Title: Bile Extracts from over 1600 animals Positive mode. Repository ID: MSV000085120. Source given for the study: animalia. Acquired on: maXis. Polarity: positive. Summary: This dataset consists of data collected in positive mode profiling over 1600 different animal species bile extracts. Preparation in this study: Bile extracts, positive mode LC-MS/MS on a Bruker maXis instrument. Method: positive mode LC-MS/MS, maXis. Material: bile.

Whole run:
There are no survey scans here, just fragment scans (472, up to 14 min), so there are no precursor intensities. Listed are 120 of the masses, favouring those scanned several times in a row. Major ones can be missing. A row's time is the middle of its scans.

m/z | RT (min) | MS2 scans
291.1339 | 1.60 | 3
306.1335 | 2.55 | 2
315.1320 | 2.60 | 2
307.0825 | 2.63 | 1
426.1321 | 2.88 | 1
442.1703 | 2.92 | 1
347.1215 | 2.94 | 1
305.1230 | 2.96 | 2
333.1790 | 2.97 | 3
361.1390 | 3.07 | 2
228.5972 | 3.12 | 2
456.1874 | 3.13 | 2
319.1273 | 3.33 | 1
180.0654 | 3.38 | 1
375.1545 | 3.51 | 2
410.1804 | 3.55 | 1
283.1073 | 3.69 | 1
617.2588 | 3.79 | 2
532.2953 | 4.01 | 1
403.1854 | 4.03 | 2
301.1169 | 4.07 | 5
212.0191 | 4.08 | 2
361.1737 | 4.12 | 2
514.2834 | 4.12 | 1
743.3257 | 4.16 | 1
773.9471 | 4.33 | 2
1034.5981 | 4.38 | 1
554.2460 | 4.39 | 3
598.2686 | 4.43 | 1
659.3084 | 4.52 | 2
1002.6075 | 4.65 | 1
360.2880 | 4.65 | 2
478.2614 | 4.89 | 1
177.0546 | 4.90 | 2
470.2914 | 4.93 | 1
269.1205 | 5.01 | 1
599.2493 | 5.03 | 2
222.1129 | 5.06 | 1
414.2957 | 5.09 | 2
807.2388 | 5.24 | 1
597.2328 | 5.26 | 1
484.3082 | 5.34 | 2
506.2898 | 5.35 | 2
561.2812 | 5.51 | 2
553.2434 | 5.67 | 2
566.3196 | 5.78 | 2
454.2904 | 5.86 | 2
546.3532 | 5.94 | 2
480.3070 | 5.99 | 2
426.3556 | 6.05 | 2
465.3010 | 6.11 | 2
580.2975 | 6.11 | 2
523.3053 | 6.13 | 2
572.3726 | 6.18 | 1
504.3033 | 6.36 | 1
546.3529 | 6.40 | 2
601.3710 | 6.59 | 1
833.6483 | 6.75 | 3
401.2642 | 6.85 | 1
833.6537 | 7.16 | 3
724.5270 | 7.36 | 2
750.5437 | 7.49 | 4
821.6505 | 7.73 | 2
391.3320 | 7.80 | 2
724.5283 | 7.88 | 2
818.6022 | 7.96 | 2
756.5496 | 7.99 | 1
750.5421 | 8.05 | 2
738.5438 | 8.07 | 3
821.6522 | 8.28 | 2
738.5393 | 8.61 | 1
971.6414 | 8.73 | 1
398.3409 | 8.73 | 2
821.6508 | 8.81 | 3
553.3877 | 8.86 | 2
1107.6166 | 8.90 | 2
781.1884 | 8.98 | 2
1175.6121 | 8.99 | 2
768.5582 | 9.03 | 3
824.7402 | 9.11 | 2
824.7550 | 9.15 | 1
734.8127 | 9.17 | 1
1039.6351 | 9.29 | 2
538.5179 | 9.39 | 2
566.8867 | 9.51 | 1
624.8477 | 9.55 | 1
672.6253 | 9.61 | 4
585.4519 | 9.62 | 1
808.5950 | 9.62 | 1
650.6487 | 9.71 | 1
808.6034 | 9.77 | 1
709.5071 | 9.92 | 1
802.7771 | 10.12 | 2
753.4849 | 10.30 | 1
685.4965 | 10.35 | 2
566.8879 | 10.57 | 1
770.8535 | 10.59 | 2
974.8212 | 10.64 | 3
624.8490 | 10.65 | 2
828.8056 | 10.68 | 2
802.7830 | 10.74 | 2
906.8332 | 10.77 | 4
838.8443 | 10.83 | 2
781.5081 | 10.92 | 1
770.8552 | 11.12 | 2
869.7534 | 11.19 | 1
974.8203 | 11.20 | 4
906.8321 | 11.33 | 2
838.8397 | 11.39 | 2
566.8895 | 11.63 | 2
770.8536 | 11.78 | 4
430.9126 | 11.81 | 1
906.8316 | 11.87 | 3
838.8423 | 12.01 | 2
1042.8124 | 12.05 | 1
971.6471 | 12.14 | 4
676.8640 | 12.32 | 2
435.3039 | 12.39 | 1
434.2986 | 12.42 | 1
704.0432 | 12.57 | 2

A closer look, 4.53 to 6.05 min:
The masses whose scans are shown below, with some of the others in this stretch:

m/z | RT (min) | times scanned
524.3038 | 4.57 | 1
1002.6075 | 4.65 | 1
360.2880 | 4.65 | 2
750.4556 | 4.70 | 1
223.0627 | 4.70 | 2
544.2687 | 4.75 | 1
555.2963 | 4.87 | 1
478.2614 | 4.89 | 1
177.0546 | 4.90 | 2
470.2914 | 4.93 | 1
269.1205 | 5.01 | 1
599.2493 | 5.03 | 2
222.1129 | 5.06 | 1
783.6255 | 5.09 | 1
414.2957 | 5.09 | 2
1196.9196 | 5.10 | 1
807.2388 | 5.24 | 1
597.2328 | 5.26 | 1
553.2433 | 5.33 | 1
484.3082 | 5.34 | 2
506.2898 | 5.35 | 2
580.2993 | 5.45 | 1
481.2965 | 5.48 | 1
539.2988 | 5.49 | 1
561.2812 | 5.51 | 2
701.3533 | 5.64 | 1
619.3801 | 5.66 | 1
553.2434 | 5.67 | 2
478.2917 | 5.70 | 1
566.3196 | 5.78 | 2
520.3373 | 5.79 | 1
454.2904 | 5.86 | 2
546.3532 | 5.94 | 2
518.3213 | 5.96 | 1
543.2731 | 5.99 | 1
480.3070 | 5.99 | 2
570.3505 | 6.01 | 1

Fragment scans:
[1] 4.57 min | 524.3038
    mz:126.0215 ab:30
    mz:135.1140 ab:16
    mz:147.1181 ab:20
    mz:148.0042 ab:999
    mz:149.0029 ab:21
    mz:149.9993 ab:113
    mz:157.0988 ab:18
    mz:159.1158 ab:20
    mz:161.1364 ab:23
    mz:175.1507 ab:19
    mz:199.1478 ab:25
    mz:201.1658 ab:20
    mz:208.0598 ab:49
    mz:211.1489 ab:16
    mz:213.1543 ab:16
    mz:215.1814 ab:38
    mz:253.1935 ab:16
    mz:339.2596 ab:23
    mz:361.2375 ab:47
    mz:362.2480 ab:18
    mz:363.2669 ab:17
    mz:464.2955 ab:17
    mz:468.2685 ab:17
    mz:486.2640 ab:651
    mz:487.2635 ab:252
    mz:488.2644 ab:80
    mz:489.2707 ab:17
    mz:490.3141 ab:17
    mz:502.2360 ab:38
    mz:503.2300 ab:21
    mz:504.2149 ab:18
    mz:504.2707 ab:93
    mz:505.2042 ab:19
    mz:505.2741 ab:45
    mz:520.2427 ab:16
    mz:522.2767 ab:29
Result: Best ion formula, uncertain: C28H46NO6S+. This ion alone may not settle the call. Confidence 0.79.
Peak formulas, by exact mass: m/z 148.0042 C4H6NO3S+; m/z 149.9993 C7H4NOS+; m/z 208.0598 C10H10NO4+

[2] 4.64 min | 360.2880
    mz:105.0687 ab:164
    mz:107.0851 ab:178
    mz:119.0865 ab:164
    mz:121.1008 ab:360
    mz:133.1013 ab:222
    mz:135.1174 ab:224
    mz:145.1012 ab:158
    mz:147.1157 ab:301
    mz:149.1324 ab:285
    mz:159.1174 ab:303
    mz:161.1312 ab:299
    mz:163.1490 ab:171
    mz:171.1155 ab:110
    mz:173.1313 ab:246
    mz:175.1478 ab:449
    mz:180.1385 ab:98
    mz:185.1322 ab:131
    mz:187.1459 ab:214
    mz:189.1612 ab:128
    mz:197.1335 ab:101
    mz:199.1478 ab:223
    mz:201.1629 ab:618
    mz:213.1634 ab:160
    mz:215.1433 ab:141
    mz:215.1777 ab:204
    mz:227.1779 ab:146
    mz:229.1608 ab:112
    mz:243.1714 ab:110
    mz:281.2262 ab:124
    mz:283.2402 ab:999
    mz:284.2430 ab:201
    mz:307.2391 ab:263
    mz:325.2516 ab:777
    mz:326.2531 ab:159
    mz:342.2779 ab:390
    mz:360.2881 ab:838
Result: [M+H-H2O]+ of C23H39NO3; best candidate, uncertain: CC(CC(N)=O)C1CCC2C3C(O)CC4CC(O)CCC4(C)C3CCC12C. Confidence 0.63.
Ranked candidates for C23H39NO3 [M+H-H2O]+: 0.63 CC(CC(N)=O)C1CCC2C3C(O)CC4CC(O)CCC4(C)C3CCC12C; 0.07 CC(CC(N)=O)C1CCC2C3CCC4CC(O)CCC4(C)C3CC(O)C12C; 0.30 other
Peak formulas, by exact mass: m/z 105.0687 C8H9+; m/z 107.0851 C8H11+; m/z 119.0865 C9H11+; m/z 121.1008 C9H13+; m/z 133.1013 C10H13+; m/z 135.1174 C10H15+; m/z 145.1012 C11H13+; m/z 147.1157 C11H15+; m/z 149.1324 C11H17+; m/z 159.1174 C12H15+; m/z 161.1312 C12H17+; m/z 163.1490 C12H19+; m/z 171.1155 C13H15+; m/z 173.1313 C13H17+; m/z 175.1478 C13H19+; m/z 180.1385 C11H18NO+; m/z 185.1322 C14H17+; m/z 187.1459 C14H19+; m/z 189.1612 C14H21+; m/z 197.1335 C15H17+; m/z 199.1478 C15H19+; m/z 201.1629 C15H21+; m/z 213.1634 C16H21+; m/z 215.1433 C15H19O+; m/z 215.1777 C16H23+; m/z 227.1779 C17H23+; m/z 243.1714 C17H23O+; m/z 281.2262 C21H29+; m/z 283.2402 C21H31+ (C2H7NO2 lost); m/z 307.2391 C23H31+ (2 H2O + NH3 lost); m/z 325.2516 C23H33O+ (H2O + NH3 lost); m/z 342.2779 C23H36NO+ (H2O lost); m/z 360.2881 C23H38NO2+ (precursor)

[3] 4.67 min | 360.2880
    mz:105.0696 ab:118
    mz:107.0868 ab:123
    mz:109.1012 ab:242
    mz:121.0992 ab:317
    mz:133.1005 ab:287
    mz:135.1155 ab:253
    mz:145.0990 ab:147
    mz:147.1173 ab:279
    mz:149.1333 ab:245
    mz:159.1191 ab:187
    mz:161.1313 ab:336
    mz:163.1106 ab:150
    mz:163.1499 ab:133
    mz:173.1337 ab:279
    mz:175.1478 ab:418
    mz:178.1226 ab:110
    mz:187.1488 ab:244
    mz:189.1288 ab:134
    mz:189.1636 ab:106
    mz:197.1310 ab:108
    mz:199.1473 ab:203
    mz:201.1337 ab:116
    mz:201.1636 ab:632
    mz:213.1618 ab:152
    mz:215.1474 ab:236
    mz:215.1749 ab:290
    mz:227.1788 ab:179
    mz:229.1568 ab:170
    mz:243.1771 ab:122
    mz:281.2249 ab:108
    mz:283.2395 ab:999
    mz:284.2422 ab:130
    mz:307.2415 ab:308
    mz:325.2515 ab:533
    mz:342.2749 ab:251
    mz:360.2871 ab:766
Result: [M+H-H2O]+ of C23H39NO3; best candidate, uncertain: CC(CC(N)=O)C1CCC2C3C(O)CC4CC(O)CCC4(C)C3CCC12C. Confidence 0.62.
Ranked candidates for C23H39NO3 [M+H-H2O]+: 0.62 CC(CC(N)=O)C1CCC2C3C(O)CC4CC(O)CCC4(C)C3CCC12C; 0.07 CC(CC(N)=O)C1CCC2C3CCC4CC(O)CCC4(C)C3CC(O)C12C; 0.31 other
Peak formulas, by exact mass: m/z 105.0696 C8H9+; m/z 107.0868 C8H11+; m/z 109.1012 C8H13+; m/z 121.0992 C9H13+; m/z 133.1005 C10H13+; m/z 135.1155 C10H15+; m/z 145.0990 C11H13+; m/z 147.1173 C11H15+; m/z 149.1333 C11H17+; m/z 161.1313 C12H17+; m/z 163.1106 C11H15O+; m/z 173.1337 C13H17+; m/z 175.1478 C13H19+; m/z 178.1226 C11H16NO+; m/z 187.1488 C14H19+; m/z 189.1636 C14H21+; m/z 197.1310 C15H17+; m/z 199.1473 C15H19+; m/z 201.1636 C15H21+; m/z 213.1618 C16H21+; m/z 227.1788 C17H23+; m/z 229.1568 C16H21O+; m/z 281.2249 C21H29+; m/z 283.2395 C21H31+ (C2H7NO2 lost); m/z 307.2415 C23H31+ (2 H2O + NH3 lost); m/z 325.2515 C23H33O+ (H2O + NH3 lost); m/z 342.2749 C23H36NO+ (H2O lost); m/z 360.2871 C23H38NO2+ (precursor)

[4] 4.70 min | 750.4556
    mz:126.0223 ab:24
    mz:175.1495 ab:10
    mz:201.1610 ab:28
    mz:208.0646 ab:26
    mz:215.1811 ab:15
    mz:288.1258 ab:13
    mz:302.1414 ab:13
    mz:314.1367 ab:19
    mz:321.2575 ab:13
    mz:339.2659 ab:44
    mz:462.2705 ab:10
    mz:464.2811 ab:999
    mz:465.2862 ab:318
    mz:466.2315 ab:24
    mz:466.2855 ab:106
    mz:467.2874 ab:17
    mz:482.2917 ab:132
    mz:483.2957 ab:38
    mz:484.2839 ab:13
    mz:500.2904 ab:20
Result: Tentative formulas, best first: C37H69NO12P+ 0.18. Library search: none.

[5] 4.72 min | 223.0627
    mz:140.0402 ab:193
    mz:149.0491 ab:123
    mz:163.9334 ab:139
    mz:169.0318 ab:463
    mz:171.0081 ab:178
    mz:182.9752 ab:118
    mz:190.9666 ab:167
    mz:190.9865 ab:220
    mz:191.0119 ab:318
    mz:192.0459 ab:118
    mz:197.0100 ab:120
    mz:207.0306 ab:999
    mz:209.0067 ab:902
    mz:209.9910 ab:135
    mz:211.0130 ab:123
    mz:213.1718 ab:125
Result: Reads as siloxane background ion. A better scan would help confirm this. Confidence 0.93.

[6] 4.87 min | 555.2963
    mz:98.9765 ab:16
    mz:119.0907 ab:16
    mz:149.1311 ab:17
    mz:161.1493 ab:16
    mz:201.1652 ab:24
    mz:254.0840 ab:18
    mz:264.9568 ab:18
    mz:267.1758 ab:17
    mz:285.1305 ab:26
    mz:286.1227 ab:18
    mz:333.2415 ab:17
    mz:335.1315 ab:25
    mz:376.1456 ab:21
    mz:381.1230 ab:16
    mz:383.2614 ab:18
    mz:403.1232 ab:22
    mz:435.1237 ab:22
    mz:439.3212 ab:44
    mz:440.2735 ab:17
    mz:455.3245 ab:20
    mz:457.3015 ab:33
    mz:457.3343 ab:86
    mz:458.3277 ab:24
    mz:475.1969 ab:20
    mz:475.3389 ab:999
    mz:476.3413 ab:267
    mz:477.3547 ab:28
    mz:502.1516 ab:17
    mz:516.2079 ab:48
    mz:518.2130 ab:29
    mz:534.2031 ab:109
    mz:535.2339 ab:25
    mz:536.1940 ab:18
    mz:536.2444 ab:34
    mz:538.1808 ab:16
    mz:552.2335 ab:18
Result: Likely formula C27H48O8S ([M+Na]+, ion C27H48NaO8S+). A better scan would help confirm this. Confidence 0.89.
Peak formulas, by exact mass: m/z 475.3389 C27H48NaO5+ (SO3 lost)

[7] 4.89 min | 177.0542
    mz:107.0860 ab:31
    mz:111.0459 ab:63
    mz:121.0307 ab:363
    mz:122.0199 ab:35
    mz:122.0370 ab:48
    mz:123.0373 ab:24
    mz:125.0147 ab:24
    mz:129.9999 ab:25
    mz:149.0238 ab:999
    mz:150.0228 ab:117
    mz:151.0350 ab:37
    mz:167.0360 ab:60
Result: The ion is C10H9O3+. A better scan would help confirm this. Confidence 0.98.
Ranked candidates for C10H10O4 [M+H-H2O]+: 0.32 Monoethyl phthalate, CCOC(=O)c1ccccc1C(=O)O; 0.68 other
Peak formulas, by exact mass: m/z 149.0238 C8H5O3+ (C2H4 lost)

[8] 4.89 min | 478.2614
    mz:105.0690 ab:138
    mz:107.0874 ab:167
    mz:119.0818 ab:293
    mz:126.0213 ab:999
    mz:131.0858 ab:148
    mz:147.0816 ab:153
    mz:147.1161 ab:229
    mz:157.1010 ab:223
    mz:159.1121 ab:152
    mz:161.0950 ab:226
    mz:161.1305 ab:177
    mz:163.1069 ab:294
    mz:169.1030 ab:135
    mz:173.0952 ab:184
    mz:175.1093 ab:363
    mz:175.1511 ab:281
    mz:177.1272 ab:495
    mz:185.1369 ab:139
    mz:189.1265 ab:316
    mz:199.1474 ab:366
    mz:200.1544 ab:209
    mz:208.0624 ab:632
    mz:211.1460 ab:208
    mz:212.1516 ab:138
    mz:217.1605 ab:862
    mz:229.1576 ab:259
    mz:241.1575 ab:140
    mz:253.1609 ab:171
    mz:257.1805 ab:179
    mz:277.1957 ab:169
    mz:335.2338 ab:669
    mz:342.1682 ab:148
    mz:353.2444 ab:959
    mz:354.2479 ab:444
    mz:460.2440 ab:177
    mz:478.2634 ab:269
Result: Likely formula C26H39NO5S ([M+H]+, ion C26H40NO5S+). Confidence 0.89. Likely class: Steroids and steroid derivatives.
Ranked candidates: 0.17 CC(CCC(=O)NCCS(=O)(=O)O)C1CCC2C3C=CC4=CC(=O)CCC4(C)C3CCC12C as [M+H]+ (in silico); 0.06 CC(CCC(=O)NCCS(=O)(=O)O)C1CCC2C3C(O)CC4=CC(=O)CCC4(C)C3CCC12C as [M+H-H2O]+; 0.77 other
Peak formulas, by exact mass: m/z 105.0690 C8H9+; m/z 126.0213 C2H8NO3S+; m/z 131.0858 C10H11+; m/z 147.1161 C11H15+; m/z 157.1010 C12H13+; m/z 161.0950 C11H13O+; m/z 161.1305 C12H17+; m/z 169.1030 C10H17S+; m/z 173.0952 C12H13O+; m/z 175.1093 C12H15O+; m/z 175.1511 C10H23S+; m/z 177.1272 C12H17O+; m/z 185.1369 C11H21S+; m/z 189.1265 C13H17O+; m/z 199.1474 C15H19+; m/z 208.0624 C7H14NO4S+; m/z 211.1460 C16H19+; m/z 217.1605 C12H25OS+; m/z 229.1576 C16H21O+; m/z 241.1575 C17H21O+; m/z 253.1609 C15H25OS+; m/z 335.2338 C24H31O+; m/z 353.2444 C24H33O2+; m/z 478.2634 C26H40NO5S+ (precursor)

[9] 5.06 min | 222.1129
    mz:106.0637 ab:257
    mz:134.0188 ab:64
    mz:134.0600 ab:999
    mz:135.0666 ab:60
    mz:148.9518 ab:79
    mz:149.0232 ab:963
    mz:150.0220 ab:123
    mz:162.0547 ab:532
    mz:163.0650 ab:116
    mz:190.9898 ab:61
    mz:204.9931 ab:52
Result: Likely formula C12H15NO3 ([M+H]+, ion C12H16NO3+). Confidence 0.86.
Peak formulas, by exact mass: m/z 106.0637 C7H8N+; m/z 134.0600 C8H8NO+ (C4H8O2 lost); m/z 149.0232 C8H5O3+ (C4H11N lost); m/z 162.0547 C9H8NO2+ (C3H8O lost)

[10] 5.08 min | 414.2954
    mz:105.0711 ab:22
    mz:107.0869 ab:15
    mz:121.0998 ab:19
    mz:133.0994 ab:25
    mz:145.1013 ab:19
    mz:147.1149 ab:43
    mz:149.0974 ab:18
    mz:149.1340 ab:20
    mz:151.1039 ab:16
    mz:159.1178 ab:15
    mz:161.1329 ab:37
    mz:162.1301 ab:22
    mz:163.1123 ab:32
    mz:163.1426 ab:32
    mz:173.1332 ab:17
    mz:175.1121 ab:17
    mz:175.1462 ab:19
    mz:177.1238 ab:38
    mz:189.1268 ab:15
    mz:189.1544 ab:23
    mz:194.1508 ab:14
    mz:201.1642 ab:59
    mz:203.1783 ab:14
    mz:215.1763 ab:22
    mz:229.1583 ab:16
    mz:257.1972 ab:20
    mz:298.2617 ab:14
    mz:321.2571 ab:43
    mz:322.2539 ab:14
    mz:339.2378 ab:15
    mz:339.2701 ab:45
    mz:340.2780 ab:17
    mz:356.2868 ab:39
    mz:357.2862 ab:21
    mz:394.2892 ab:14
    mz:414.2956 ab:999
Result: [M+H-2H2O]+ of C26H43NO5; best candidate, uncertain: Glycoursodeoxycholic acid, CC(CCC(=O)NCC(=O)O)C1CCC2C3C(O)CC4CC(O)CCC4(C)C3CCC12C. A better scan would help confirm this. Confidence 0.61.
Ranked candidates for C26H43NO5 [M+H-2H2O]+: 0.61 Glycoursodeoxycholic acid, CC(CCC(=O)NCC(=O)O)C1CCC2C3C(O)CC4CC(O)CCC4(C)C3CCC12C; 0.05 Glycohyodeoxycholic acid, CC(CCC(=O)NCC(=O)O)C1CCC2C3CC(O)C4CC(O)CCC4(C)C3CCC12C; 0.04 glycodeoxycholic acid, CC(CCC(=O)NCC(=O)O)C1CCC2C3CCC4CC(O)CCC4(C)C3CC(O)C12C; 0.30 other
Peak formulas, by exact mass: m/z 105.0711 C8H9+; m/z 107.0869 C8H11+; m/z 121.0998 C9H13+; m/z 133.0994 C10H13+; m/z 145.1013 C11H13+; m/z 147.1149 C11H15+; m/z 159.1178 C12H15+; m/z 161.1329 C12H17+; m/z 163.1123 C11H15O+; m/z 173.1332 C13H17+; m/z 175.1121 C12H15O+; m/z 175.1462 C13H19+; m/z 189.1268 C13H17O+; m/z 194.1508 C12H20NO+; m/z 201.1642 C15H21+; m/z 203.1783 C15H23+; m/z 215.1763 C16H23+; m/z 229.1583 C16H21O+; m/z 321.2571 C24H33+ (C2H7NO3 lost); m/z 322.2539 C23H32N+ (C3H8O3 lost); m/z 339.2701 C24H35O+ (C2H5NO2 lost); m/z 414.2956 C26H40NO3+ (precursor)

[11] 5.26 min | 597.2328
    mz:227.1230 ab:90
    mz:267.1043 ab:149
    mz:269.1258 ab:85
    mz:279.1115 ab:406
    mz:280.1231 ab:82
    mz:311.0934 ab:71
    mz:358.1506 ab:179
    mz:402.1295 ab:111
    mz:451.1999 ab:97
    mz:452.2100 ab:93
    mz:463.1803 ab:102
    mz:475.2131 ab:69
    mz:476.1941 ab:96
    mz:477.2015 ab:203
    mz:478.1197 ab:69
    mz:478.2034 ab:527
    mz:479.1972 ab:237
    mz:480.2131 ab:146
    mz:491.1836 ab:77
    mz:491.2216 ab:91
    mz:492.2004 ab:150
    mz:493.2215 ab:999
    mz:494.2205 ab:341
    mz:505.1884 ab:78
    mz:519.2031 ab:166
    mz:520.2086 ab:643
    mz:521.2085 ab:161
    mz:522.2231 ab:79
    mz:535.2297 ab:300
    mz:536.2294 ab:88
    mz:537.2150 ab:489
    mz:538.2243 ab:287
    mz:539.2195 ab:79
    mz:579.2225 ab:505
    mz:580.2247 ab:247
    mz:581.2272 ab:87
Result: Losses from the precursor: H2O to 579.2225, C2H4O2 to 537.2150. Tentative formulas, best first: C33H33N4O7+ 0.17. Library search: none.

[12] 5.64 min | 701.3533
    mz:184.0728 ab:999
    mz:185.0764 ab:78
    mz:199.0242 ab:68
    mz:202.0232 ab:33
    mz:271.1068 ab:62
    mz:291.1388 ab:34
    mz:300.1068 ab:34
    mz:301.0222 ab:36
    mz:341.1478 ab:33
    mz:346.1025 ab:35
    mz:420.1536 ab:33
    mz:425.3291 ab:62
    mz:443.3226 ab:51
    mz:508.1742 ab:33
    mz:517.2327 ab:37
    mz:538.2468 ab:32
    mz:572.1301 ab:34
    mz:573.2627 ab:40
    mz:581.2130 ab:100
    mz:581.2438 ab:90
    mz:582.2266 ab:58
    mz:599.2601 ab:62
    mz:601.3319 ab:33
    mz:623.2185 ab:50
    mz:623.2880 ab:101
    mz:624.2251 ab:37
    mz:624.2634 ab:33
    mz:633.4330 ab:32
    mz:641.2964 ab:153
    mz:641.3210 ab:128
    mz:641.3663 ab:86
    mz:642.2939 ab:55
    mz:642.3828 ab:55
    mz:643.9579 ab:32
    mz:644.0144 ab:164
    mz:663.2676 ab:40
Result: No confident formula. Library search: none.

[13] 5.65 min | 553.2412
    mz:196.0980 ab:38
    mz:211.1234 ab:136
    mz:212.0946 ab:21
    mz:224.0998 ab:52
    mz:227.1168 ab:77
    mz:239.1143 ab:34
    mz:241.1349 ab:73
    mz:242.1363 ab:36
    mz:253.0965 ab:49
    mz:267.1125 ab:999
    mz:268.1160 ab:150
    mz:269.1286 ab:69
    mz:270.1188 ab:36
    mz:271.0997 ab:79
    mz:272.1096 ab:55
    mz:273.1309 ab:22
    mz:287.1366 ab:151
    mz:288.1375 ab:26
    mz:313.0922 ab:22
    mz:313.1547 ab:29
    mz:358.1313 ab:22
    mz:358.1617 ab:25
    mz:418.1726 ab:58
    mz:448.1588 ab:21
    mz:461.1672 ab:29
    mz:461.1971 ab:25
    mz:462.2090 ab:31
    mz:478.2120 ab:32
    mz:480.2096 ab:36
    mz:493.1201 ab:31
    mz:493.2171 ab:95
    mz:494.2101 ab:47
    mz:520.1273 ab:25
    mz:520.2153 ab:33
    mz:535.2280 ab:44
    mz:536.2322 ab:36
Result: Tentative formulas, best first: C26H37N2O11+ 0.12. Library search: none.

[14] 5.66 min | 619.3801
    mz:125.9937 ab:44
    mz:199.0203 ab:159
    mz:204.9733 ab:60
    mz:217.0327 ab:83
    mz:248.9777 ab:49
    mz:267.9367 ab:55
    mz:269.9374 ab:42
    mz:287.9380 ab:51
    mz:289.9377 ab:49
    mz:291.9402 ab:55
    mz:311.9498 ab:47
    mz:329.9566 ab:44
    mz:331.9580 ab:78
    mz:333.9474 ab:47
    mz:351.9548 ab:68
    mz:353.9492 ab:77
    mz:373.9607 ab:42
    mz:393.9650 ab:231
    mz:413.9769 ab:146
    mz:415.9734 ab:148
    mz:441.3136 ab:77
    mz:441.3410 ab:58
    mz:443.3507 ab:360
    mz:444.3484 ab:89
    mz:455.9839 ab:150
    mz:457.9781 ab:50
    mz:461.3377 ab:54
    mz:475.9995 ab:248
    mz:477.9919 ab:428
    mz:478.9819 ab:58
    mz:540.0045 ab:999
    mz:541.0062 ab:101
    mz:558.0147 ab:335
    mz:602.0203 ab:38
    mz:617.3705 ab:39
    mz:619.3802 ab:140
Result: Best ion formula, uncertain: C35H55O9+. A better scan would help confirm this. Some main peaks are unassigned, so the spectrum may be mixed.

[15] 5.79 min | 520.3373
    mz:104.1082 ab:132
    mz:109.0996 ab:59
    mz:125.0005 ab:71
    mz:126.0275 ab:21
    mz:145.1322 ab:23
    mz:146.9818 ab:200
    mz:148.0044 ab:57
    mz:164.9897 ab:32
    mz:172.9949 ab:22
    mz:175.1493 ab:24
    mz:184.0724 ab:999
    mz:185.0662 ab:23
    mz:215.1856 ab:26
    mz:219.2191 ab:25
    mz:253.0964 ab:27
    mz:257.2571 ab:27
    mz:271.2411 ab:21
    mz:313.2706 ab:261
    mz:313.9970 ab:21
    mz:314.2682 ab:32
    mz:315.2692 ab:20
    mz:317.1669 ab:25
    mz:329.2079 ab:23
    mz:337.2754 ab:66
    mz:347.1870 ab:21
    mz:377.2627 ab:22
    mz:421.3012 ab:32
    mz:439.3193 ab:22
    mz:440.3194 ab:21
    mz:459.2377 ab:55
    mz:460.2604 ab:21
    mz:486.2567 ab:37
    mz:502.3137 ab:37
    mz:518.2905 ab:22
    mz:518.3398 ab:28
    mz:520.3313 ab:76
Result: Tentatively the lipid LPC 18:2 (C26H50NO7P, [M+H]+). Confidence 0.51.
Peak formulas, by exact mass: m/z 104.1082 C5H14NO+; m/z 109.0996 C8H13+; m/z 125.0005 C2H6O4P+; m/z 146.9818 C4H4O4P+; m/z 184.0724 C5H15NO4P+; m/z 313.2706 C19H37O3+; m/z 520.3313 C26H51NO7P+ (precursor)

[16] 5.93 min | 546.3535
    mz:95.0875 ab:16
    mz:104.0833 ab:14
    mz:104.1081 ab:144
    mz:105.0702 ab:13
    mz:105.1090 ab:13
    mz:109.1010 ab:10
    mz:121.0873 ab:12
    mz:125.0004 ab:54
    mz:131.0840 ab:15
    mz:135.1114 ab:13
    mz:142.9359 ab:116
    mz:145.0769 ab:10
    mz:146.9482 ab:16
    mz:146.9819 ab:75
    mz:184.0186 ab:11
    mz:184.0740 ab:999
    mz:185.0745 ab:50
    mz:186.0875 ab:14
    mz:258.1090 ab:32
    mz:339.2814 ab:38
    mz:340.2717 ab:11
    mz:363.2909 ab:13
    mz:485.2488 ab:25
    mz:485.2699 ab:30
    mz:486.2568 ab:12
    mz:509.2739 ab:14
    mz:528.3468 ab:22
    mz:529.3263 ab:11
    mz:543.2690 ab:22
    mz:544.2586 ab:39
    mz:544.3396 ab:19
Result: Probably LPC 20:3, C28H52NO7P, as [M+H]+. Confidence 0.71.
Peak formulas, by exact mass: m/z 104.1081 C5H14NO+; m/z 125.0004 C2H6O4P+; m/z 146.9819 C4H4O4P+

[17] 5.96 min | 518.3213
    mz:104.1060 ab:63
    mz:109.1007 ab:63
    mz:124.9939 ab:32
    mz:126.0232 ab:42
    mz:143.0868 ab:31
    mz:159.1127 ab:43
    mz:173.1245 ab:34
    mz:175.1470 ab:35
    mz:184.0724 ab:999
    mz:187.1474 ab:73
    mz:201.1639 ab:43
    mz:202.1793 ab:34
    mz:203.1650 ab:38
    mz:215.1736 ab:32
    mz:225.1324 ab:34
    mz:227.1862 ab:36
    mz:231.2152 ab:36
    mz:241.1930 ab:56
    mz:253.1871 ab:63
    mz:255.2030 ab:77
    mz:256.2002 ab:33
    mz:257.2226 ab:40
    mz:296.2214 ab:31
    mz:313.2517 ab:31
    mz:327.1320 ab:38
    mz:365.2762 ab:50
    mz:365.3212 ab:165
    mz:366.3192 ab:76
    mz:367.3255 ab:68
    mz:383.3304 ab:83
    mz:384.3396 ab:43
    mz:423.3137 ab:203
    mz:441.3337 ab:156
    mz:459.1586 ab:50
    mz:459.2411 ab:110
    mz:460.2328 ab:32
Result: Best ion formula, uncertain: C26H49NO7P+. Confidence 0.78. Likely class: Glycerophospholipids.
Peak formulas, by exact mass: m/z 104.1060 C5H14NO+; m/z 109.1007 C8H13+; m/z 184.0724 C5H15NO4P+; m/z 187.1474 C14H19+; m/z 201.1639 C15H21+; m/z 241.1930 C18H25+

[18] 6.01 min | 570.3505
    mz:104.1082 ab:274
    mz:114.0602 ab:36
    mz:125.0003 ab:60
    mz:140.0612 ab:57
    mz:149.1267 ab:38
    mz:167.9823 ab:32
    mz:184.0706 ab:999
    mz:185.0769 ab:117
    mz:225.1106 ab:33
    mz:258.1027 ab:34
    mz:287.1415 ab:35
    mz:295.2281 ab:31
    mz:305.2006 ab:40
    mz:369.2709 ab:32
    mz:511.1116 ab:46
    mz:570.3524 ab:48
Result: Likely formula C30H52NO7P ([M+H]+, ion C30H53NO7P+). A better scan would help confirm this. Confidence 0.75.
Peak formulas, by exact mass: m/z 104.1082 C5H14NO+; m/z 125.0003 C2H6O4P+; m/z 184.0706 C5H15NO4P+; m/z 570.3524 C30H53NO7P+ (precursor)

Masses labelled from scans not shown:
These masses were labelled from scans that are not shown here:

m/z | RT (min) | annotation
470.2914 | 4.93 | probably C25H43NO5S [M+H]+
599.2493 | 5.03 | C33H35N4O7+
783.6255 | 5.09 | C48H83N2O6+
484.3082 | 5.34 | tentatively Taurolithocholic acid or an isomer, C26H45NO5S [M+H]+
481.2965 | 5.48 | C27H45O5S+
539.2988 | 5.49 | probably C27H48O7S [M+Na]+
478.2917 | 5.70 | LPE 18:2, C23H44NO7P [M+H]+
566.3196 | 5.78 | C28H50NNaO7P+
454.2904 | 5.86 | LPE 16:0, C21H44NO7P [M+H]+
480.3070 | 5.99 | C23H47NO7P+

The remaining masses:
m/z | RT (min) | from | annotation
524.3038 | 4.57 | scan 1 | tentatively C28H46NO6S+
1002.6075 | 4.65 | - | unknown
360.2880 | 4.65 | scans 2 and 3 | tentatively CC(CC(N)=O)C1CCC2C3C(O)CC4CC(O)CCC4(C)C3CCC12C, C23H39NO3 [M+H-H2O]+
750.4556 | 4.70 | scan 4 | unknown
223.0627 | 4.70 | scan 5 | probably a siloxane background ion
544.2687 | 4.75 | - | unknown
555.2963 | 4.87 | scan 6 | probably C27H48O8S [M+Na]+
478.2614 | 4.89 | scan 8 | probably C26H39NO5S [M+H]+
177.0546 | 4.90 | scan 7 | probably C10H9O3+
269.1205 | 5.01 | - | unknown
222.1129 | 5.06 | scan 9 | probably C12H15NO3 [M+H]+
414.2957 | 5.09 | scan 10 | tentatively Glycoursodeoxycholic acid, C26H43NO5 [M+H-2H2O]+
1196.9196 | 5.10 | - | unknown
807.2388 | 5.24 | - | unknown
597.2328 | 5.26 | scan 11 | unknown
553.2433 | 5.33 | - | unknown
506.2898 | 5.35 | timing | probably [M+Na]+ of the molecule that gives 484.3082 (tentatively Taurolithocholic acid or an isomer)
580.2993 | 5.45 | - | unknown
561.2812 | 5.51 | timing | probably [M+2Na-H]+ of the molecule that gives 539.2988 (C27H48O7S)
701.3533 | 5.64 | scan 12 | unknown
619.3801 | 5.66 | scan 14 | tentatively C35H55O9+ (the spectrum may be mixed)
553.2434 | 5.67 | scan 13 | unknown
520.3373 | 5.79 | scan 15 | tentatively LPC 18:2, C26H50NO7P [M+H]+
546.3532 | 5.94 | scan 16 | likely LPC 20:3, C28H52NO7P [M+H]+
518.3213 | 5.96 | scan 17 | tentatively C26H49NO7P+
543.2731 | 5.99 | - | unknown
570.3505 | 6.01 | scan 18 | probably C30H52NO7P [M+H]+

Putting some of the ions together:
- At 5.34 min, 2 masses probably come from one molecule, tentatively Taurolithocholic acid or an isomer (C26H45NO5S): 484.3082 [M+H]+ and 506.2898 [M+Na]+.
- At 5.49 min, 2 masses probably come from one molecule, C27H48O7S: 539.2988 [M+Na]+ and 561.2812 [M+2Na-H]+.